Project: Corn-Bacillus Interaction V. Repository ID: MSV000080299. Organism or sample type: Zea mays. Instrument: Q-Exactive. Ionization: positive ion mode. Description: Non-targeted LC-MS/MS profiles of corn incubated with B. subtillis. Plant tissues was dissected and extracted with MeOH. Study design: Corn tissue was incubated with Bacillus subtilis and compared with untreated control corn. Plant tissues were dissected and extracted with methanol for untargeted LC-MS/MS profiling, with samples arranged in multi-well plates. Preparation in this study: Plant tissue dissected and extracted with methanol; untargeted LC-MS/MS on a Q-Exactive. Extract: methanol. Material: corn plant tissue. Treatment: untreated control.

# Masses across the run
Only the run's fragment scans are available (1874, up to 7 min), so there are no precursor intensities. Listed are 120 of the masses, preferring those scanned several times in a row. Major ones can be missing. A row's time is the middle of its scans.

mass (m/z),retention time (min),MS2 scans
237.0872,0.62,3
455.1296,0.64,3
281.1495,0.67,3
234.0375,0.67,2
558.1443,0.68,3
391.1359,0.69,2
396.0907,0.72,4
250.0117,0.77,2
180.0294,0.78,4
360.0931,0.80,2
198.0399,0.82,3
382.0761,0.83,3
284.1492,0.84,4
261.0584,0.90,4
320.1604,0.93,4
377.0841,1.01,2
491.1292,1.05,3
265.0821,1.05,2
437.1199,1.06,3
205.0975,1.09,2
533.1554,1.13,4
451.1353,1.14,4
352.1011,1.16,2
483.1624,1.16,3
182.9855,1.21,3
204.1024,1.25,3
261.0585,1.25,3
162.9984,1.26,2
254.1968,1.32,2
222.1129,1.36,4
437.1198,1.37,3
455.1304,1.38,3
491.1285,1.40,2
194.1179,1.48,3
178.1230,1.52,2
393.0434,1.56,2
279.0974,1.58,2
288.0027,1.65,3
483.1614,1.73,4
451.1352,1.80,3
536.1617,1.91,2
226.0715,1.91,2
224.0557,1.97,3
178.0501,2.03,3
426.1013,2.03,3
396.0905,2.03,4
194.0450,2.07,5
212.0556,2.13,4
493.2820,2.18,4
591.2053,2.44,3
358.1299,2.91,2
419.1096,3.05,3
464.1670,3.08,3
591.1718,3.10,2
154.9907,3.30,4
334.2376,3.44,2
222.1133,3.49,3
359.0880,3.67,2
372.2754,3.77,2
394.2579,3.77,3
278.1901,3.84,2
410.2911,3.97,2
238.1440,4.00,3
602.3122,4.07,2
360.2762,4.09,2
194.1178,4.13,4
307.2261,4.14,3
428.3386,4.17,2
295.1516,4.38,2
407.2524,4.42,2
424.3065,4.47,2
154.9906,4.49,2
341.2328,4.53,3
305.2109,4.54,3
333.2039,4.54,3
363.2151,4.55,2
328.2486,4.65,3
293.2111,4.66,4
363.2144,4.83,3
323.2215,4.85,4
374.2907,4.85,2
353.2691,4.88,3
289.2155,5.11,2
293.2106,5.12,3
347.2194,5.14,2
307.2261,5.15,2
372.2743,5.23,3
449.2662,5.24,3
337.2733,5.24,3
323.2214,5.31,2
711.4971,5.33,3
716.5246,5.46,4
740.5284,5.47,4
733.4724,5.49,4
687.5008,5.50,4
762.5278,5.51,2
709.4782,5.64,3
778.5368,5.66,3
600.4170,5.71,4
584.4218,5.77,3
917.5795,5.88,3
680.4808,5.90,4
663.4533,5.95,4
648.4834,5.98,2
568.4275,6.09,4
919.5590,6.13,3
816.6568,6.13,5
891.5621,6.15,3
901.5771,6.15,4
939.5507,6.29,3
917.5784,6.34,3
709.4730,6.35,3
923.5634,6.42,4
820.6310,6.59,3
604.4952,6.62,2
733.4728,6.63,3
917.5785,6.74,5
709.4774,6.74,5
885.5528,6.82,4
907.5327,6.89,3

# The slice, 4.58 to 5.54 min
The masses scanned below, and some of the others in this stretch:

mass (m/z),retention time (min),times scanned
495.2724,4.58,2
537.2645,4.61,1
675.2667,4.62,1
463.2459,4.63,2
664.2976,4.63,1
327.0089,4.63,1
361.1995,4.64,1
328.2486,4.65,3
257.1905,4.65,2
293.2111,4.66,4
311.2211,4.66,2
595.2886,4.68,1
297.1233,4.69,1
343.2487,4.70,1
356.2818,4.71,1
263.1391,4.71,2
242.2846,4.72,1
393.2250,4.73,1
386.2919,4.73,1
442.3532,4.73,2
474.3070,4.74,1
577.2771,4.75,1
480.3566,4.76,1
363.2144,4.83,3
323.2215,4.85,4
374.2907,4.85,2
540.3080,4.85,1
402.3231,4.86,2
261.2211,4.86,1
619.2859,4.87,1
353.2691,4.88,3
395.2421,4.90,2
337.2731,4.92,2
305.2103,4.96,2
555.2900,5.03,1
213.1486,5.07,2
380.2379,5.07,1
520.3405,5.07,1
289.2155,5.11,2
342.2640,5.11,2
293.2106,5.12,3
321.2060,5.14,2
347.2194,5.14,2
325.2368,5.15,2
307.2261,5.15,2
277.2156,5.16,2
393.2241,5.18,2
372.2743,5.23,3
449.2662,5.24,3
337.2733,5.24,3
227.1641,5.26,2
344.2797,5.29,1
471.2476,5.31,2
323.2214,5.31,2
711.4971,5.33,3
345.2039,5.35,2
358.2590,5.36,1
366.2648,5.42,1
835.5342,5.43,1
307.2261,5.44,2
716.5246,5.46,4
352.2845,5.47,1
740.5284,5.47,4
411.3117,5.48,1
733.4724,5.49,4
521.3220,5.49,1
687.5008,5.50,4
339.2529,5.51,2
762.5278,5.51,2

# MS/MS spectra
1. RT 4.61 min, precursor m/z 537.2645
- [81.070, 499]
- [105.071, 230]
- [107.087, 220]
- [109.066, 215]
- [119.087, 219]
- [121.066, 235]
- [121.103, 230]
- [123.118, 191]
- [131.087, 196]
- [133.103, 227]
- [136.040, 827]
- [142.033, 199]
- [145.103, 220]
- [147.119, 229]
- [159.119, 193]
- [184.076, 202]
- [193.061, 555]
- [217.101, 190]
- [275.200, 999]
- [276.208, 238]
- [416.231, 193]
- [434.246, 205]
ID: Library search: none. Formula: undetermined. By mass alone: 105.071 C8H9+, 81.070 C6H9+.

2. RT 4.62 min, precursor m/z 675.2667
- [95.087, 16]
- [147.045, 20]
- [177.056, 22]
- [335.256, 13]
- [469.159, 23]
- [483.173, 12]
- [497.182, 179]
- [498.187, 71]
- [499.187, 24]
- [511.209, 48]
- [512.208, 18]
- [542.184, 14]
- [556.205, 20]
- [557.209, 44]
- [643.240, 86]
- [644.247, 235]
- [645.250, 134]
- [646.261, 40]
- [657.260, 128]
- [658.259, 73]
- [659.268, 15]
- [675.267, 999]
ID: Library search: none. Tentative formulas, best first: C38H40N2NaO8+, score 0.12. Mass differences fit CH4O to 643.240. By mass alone: 95.087 C7H11+.

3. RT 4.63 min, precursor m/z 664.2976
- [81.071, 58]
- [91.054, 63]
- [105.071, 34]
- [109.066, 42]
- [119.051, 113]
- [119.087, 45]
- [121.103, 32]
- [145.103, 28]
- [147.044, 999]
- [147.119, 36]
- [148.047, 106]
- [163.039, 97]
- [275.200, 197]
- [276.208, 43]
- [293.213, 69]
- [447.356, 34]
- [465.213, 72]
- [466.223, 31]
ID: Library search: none. Formula: undetermined. By mass alone: 91.054 C7H7+, 81.071 C6H9+.

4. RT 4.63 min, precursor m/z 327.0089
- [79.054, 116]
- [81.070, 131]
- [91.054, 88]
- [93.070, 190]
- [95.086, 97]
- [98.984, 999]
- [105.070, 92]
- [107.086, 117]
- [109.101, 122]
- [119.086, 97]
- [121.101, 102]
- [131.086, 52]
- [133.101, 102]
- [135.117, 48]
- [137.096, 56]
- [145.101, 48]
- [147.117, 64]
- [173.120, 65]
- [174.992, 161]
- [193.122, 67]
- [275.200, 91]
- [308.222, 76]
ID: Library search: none. Formula: undetermined. By mass alone: 121.101 C9H13+, 119.086 C9H11+, 109.101 C8H13+, 107.086 C8H11+, 105.070 C8H9+, 95.086 C7H11+, 93.070 C7H9+, 91.054 C7H7+, 81.070 C6H9+, 79.054 C6H7+.

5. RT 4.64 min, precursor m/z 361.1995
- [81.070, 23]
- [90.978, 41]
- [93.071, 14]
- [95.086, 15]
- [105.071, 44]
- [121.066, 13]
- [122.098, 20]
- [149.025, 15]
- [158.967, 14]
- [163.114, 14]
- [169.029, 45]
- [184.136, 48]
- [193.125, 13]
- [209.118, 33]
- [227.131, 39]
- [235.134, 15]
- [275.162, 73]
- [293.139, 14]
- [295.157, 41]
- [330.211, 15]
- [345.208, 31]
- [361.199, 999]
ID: Ion formula probably C21H29O5+. This scan alone may not settle the call.

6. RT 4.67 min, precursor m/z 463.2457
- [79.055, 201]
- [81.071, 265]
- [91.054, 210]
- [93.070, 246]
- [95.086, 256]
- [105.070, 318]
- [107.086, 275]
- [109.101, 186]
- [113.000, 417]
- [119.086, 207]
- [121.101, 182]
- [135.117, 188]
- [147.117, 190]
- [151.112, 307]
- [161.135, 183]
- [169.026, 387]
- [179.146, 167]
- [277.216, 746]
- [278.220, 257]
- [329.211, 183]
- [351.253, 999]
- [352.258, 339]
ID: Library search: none. Formula: undetermined. By mass alone: 147.117 C11H15+, 135.117 C10H15+, 121.101 C9H13+, 119.086 C9H11+, 109.101 C8H13+, 107.086 C8H11+, 105.070 C8H9+, 95.086 C7H11+, 93.070 C7H9+, 91.054 C7H7+, 81.071 C6H9+, 79.055 C6H7+. Commonly read as 91.054 (benzyl or tropylium), though other structures fit.

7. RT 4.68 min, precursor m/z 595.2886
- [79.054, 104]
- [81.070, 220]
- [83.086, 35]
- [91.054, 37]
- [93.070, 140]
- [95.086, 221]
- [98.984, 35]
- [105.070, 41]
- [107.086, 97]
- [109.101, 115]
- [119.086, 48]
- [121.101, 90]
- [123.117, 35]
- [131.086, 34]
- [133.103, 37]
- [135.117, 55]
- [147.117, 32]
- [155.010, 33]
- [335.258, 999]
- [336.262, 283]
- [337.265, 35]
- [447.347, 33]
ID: Likely the lipid LPI 18:3 (C27H47O12P, [M+H]+).
Peak formulas, by exact mass:
79.054 C6H7+
81.070 C6H9+
93.070 C7H9+
95.086 C7H11+
105.070 C8H9+
107.086 C8H11+
109.101 C8H13+
119.086 C9H11+
121.101 C9H13+
135.117 C10H15+
335.258 C21H35O3+

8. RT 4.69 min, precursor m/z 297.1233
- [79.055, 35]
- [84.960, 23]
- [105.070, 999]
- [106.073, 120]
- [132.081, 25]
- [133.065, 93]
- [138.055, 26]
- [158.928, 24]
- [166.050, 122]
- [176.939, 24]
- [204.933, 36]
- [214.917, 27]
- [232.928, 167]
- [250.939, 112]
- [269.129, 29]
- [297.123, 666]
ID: Ion formula probably C17H17N2O3+.
Ranked candidates:
0.05 CCc1cc(=O)oc2nc(CCc3ccccc3)[nH]c(=O)c12 as [M+H]+
0.04 COc1cc2c(cc1O)N=CC1CC3C=CC=CC3N1C2=O as [M+H]+
0.04 O=C(O)C1=CC(=CC=NCCc2ccccc2)CC(C(=O)O)N1 as [M+H-H2O]+
0.87 none of these
Peak formulas, by exact mass:
105.070 C8H9+
133.065 C9H9O+
166.050 C8H8NO3+
297.123 precursor

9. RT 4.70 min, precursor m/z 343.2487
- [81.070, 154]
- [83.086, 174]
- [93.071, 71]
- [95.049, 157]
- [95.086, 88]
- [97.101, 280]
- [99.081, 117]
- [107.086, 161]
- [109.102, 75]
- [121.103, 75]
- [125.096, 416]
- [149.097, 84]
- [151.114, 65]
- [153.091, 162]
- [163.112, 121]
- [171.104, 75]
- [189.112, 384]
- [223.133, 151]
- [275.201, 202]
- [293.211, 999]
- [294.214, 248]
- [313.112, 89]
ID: A weak lead: FA 18:2;O3 methyl ester, C19H34O5, [M+H]+.
Peak formulas, by exact mass:
81.070 C6H9+
83.086 C6H11+
93.071 C7H9+
95.049 C6H7O+
95.086 C7H11+
97.101 C7H13+
99.081 C6H11O+
107.086 C8H11+
109.102 C8H13+
125.096 C8H13O+
149.097 C10H13O+
153.091 C9H13O2+
163.112 C11H15O+
189.112 C9H17O4+
275.201 C18H27O2+
293.211 C18H29O3+

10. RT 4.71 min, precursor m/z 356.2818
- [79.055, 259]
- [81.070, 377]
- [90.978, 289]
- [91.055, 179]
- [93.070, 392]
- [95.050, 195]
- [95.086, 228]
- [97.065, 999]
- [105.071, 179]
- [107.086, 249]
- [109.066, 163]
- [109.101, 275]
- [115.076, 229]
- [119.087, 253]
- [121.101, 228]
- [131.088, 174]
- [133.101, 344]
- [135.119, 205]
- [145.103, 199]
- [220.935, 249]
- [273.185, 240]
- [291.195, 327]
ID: Ion formula probably C20H38NO4+.
Peak formulas, by exact mass:
79.055 C6H7+
81.070 C6H9+
91.055 C7H7+
93.070 C7H9+
95.050 C6H7O+
95.086 C7H11+
97.065 C6H9O+
105.071 C8H9+
107.086 C8H11+
109.066 C7H9O+
109.101 C8H13+
115.076 C6H11O2+
121.101 C9H13+
133.101 C10H13+

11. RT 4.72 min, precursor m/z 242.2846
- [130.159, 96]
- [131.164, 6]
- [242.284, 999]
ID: The ion is C16H36N+. Likely class: Organonitrogen compounds. This scan alone may not settle the call.
Peak formulas, by exact mass:
130.159 C8H20N+
242.284 precursor

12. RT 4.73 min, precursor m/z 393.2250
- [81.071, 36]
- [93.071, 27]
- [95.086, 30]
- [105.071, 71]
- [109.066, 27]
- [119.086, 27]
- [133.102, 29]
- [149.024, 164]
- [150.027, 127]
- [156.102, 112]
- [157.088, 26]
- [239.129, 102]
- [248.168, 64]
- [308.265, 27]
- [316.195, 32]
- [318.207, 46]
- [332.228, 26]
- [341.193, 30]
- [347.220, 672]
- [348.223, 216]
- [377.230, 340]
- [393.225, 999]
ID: C20H34NaO6+; most likely C20H34O6 as [M+Na]+. No structure assigned.
Peak formulas, by exact mass:
81.071 C6H9+
93.071 C7H9+
95.086 C7H11+
109.066 C7H9O+
119.086 C9H11+
133.102 C10H13+
149.024 C8H5O3+
239.129 C13H19O4+
341.193 C16H30NaO6+ (C4H4 lost)
347.220 C19H32NaO4+ (CH2O2 lost)
393.225 precursor

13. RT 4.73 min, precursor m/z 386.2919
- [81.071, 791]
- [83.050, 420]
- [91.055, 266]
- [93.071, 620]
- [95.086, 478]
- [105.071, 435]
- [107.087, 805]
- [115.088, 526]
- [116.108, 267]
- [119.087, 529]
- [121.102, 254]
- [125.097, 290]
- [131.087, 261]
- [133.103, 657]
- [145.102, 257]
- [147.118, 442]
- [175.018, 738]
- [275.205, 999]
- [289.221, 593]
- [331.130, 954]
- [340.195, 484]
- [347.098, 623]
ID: Ion formula probably C21H40NO5+. This scan alone may not settle the call.

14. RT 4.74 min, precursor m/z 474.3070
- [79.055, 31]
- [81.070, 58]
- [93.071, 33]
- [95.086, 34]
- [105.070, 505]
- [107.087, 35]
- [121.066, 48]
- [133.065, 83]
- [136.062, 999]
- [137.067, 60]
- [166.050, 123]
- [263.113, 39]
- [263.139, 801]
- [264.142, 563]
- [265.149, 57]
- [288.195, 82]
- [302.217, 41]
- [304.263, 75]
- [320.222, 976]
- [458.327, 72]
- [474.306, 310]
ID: Ion formula probably C24H44NO8+. This scan alone may not settle the call.

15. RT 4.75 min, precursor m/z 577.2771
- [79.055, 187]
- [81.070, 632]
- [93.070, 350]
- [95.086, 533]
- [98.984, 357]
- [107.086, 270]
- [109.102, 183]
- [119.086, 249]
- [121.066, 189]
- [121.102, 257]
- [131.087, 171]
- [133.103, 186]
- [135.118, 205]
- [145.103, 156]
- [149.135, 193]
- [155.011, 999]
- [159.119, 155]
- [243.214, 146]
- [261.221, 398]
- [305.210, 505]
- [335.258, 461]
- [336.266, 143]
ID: Appears at about the same time as scan 7, and the two masses fit one molecule, C27H47O12P, as [M+H]+ there and [M+H-H2O]+ here. That would make the ion C27H46O11P+.
Peak formulas, by exact mass:
79.055 C6H7+
81.070 C6H9+
93.070 C7H9+
95.086 C7H11+
98.984 H4O4P+
107.086 C8H11+
119.086 C9H11+
121.102 C9H13+
155.011 C3H8O5P+
261.221 C18H29O+
305.210 C19H29O3+
335.258 C21H35O3+
336.266 C21H36O3+•

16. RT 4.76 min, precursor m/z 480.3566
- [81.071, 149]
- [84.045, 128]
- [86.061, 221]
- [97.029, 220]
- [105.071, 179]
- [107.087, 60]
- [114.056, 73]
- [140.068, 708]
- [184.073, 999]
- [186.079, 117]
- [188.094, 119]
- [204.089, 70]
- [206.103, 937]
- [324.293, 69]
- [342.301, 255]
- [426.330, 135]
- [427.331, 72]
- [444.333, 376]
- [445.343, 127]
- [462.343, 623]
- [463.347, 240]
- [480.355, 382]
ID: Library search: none. Formula: undetermined. By mass alone: 107.087 C8H11+, 105.071 C8H9+, 86.061 C4H8NO+, 84.045 C4H6NO+, 81.071 C6H9+.

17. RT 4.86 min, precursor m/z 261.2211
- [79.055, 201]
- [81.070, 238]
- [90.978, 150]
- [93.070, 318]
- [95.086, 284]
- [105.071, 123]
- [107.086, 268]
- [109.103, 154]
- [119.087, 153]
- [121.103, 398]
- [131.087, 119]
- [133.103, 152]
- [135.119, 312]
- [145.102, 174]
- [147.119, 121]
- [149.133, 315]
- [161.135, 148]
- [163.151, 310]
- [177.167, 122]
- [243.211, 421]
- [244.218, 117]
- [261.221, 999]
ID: The ion is C18H29O+. Another ion of the same compound would help confirm this.

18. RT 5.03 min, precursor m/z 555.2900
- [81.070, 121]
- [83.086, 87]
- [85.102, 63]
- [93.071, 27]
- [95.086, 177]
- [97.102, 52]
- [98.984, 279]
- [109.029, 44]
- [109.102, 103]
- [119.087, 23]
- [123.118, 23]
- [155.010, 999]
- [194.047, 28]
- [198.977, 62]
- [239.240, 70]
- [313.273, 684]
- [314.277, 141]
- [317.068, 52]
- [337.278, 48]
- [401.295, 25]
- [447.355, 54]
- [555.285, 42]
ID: Likely the lipid LPI 16:0 (C25H49O12P, [M+H-H2O]+).
Peak formulas, by exact mass:
81.070 C6H9+
83.086 C6H11+
85.102 C6H13+
95.086 C7H11+
97.102 C7H13+
98.984 H4O4P+
109.029 C6H5O2+
155.010 C3H8O5P+
313.273 C19H37O3+

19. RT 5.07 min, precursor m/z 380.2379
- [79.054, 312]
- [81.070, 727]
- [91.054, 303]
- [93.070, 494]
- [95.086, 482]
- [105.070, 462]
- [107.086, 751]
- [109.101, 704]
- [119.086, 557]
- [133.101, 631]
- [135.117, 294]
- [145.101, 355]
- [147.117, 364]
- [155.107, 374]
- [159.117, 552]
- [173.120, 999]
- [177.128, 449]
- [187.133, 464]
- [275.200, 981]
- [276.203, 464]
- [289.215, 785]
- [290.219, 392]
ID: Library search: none. Formula: undetermined. By mass alone: 159.117 C12H15+, 147.117 C11H15+, 145.101 C11H13+, 135.117 C10H15+, 133.101 C10H13+, 119.086 C9H11+, 109.101 C8H13+, 107.086 C8H11+, 105.070 C8H9+, 95.086 C7H11+, 93.070 C7H9+, 91.054 C7H7+, 81.070 C6H9+, 79.054 C6H7+. Commonly read as 91.054 (benzyl or tropylium), though other structures fit.

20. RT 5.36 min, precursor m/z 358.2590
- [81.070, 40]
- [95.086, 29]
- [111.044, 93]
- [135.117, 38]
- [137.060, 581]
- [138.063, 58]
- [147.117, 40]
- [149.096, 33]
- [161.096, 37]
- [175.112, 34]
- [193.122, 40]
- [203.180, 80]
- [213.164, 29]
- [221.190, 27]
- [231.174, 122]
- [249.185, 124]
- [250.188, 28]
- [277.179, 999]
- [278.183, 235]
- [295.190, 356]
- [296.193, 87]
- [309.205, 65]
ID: [M+NH4]+ of C19H32O5; a weak lead is COC(=O)CCCCCCCCCCC1(OC)OC(=O)C(C)=C1C or something close to it.
Peak formulas, by exact mass:
81.070 C6H9+
111.044 C6H7O2+
137.060 C8H9O2+
193.122 C12H17O2+
231.174 C16H23O+
249.185 C16H25O2+
277.179 C17H25O3+
295.190 C17H27O4+
309.205 C18H29O4+

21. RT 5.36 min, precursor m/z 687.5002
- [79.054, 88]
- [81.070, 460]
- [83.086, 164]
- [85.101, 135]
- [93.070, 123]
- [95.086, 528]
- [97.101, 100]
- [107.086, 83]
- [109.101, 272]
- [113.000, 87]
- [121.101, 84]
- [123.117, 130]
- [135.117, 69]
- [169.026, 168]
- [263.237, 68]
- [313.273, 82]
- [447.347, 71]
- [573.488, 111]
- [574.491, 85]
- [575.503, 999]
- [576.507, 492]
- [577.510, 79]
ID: The ion is C38H72O8P+. Another ion of the same compound would help confirm this.
Peak formulas, by exact mass:
79.054 C6H7+
81.070 C6H9+
83.086 C6H11+
85.101 C6H13+
93.070 C7H9+
95.086 C7H11+
97.101 C7H13+
107.086 C8H11+
109.101 C8H13+
113.000 CH6O4P+
121.101 C9H13+
123.117 C9H15+
135.117 C10H15+
169.026 C4H10O5P+
263.237 C18H31O+
313.273 C19H37O3+
447.347 C28H47O4+
573.488 C37H65O4+
575.503 C37H67O4+

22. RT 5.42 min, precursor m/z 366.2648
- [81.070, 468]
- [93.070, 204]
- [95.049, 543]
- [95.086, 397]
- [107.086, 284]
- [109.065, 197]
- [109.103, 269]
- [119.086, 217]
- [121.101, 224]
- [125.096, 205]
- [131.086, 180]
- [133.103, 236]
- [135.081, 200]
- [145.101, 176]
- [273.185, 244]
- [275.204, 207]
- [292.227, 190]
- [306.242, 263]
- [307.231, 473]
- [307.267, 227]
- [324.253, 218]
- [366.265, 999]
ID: C21H36NO4+; most likely C21H35NO4 as [M+H]+. No structure assigned.
Peak formulas, by exact mass:
81.070 C6H9+
93.070 C7H9+
95.049 C6H7O+
95.086 C7H11+
107.086 C8H11+
109.065 C7H9O+
119.086 C9H11+
121.101 C9H13+
125.096 C8H13O+
131.086 C10H11+
135.081 C9H11O+
145.101 C11H13+
273.185 C18H25O2+
292.227 C18H30NO2+ (C3H6O2 lost)
306.242 C19H32NO2+ (C2H4O2 lost)
324.253 C19H34NO3+ (C2H2O lost)
366.265 precursor

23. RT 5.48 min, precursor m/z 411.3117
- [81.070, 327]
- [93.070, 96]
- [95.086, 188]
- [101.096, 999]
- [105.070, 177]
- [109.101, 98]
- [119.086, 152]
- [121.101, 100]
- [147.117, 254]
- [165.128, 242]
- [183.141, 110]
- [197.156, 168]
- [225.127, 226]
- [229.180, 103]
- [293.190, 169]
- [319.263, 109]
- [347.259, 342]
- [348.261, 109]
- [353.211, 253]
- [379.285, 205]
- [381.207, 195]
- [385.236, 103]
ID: Ion formula probably C24H43O5+.
Ranked candidates for C24H42O5 [M+H]+:
0.06 CCCCCC(C)(O)C=CC1C(O)CC(O)C1CC=CCCCC(=O)OC(C)C
0.04 COC1CCOC(C2(OC3(C4CC(OC)CCO4)CCCCC3)CCCCC2)C1
0.90 none of these
Peak formulas, by exact mass:
81.070 C6H9+
93.070 C7H9+
95.086 C7H11+
101.096 C6H13O+
105.070 C8H9+
109.101 C8H13+
119.086 C9H11+
121.101 C9H13+
147.117 C11H15+
165.128 C11H17O+
225.127 C16H17O+
229.180 C13H25O3+
319.263 C21H35O2+ (C3H8O3 lost)
347.259 C22H35O3+
379.285 C23H39O4+ (CH4O lost)

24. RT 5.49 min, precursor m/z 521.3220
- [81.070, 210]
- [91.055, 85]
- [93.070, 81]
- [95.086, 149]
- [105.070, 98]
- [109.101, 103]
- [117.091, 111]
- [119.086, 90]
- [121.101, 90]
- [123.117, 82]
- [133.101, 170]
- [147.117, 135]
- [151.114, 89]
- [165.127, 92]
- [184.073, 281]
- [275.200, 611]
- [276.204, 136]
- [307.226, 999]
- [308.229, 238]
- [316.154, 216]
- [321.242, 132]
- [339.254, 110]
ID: C28H45N2O7+; most likely C28H41NO7 as [M+NH4]+. No structure assigned.
Peak formulas, by exact mass:
81.070 C6H9+
91.055 C7H7+
93.070 C7H9+
95.086 C7H11+
105.070 C8H9+
109.101 C8H13+
117.091 C6H13O2+
119.086 C9H11+
121.101 C9H13+
123.117 C9H15+
133.101 C10H13+
147.117 C11H15+
165.127 C11H17O+
275.200 C18H27O2+
307.226 C19H31O3+
316.154 C18H22NO4+
321.242 C20H33O3+
339.254 C20H35O4+

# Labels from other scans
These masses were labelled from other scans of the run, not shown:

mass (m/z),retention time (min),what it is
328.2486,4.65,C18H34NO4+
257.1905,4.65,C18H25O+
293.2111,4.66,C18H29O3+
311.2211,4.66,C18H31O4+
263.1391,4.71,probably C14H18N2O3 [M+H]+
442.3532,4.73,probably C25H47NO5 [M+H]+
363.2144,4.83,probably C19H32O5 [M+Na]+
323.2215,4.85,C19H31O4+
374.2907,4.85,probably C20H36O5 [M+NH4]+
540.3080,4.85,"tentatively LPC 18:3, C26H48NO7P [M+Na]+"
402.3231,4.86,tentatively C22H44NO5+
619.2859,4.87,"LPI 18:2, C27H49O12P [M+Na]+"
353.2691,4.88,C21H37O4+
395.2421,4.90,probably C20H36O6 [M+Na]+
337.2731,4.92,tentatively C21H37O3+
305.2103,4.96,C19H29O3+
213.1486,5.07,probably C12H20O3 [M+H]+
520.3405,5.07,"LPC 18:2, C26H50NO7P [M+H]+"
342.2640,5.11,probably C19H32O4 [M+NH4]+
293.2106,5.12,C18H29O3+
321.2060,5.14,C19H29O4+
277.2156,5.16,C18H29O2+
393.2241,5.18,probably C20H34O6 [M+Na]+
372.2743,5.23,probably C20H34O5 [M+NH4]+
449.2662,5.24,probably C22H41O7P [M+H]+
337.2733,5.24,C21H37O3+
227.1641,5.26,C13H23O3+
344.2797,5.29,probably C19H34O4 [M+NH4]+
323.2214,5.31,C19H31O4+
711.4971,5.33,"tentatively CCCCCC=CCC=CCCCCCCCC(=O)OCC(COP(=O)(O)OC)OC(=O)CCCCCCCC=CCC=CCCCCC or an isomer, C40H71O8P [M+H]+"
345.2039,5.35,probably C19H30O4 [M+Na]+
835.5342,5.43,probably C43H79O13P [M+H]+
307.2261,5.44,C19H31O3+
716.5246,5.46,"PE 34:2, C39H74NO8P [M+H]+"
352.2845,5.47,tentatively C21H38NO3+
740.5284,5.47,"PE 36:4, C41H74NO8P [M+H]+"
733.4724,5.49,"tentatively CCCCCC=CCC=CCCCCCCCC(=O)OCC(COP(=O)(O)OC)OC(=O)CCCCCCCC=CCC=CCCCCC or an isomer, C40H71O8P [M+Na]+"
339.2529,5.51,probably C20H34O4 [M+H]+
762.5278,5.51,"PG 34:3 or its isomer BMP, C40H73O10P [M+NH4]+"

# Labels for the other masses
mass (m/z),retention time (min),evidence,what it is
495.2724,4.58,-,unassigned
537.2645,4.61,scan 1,unassigned
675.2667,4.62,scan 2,unassigned
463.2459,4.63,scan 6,unassigned
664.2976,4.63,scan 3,unassigned
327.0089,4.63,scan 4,unassigned
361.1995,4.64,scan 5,tentatively C21H29O5+
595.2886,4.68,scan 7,"likely LPI 18:3, C27H47O12P [M+H]+"
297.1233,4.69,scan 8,tentatively C17H17N2O3+
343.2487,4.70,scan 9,"tentatively FA 18:2;O3 methyl ester, C19H34O5 [M+H]+"
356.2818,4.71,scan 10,tentatively C20H38NO4+
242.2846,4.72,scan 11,probably C16H36N+
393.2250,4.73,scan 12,probably C20H34O6 [M+Na]+
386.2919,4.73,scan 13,tentatively C21H40NO5+
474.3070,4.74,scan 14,tentatively C24H44NO8+
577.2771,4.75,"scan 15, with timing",probably [M+H-H2O]+ of the molecule that gives 595.2886 (likely LPI 18:3)
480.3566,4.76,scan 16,unassigned
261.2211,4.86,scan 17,probably C18H29O+
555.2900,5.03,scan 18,"likely LPI 16:0, C25H49O12P [M+H-H2O]+"
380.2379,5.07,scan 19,unassigned
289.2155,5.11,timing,probably [M+H-2H2O]+ of the molecule that gives 342.2640 (C19H32O4)
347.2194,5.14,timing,probably [M+Na]+ of the molecule that gives 342.2640 (C19H32O4)
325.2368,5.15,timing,probably [M+H]+ of the molecule that gives 342.2640 (C19H32O4)
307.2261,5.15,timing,probably [M+H-H2O]+ of the molecule that gives 342.2640 (C19H32O4)
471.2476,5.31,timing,probably [M+Na]+ of the molecule that gives 449.2662 (C22H41O7P)
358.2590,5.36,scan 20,"tentatively COC(=O)CCCCCCCCCCC1(OC)OC(=O)C(C)=C1C or an isomer, C19H32O5 [M+NH4]+"
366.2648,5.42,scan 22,probably C21H35NO4 [M+H]+
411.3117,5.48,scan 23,tentatively C24H43O5+
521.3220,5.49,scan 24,probably C28H41NO7 [M+NH4]+
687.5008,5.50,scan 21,probably C38H72O8P+

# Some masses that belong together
- At 4.68 min, 2 masses probably come from one molecule, likely LPI 18:3 (C27H47O12P): 595.2886 [M+H]+ and 577.2771 [M+H-H2O]+.
- At 5.11 min, 5 masses probably come from one molecule, C19H32O4: 342.2640 [M+NH4]+, 325.2368 [M+H]+, 347.2194 [M+Na]+, 307.2261 [M+H-H2O]+ and 289.2155 [M+H-2H2O]+.
- At 5.24 min, 2 masses probably come from one molecule, C22H41O7P: 449.2662 [M+H]+ and 471.2476 [M+Na]+.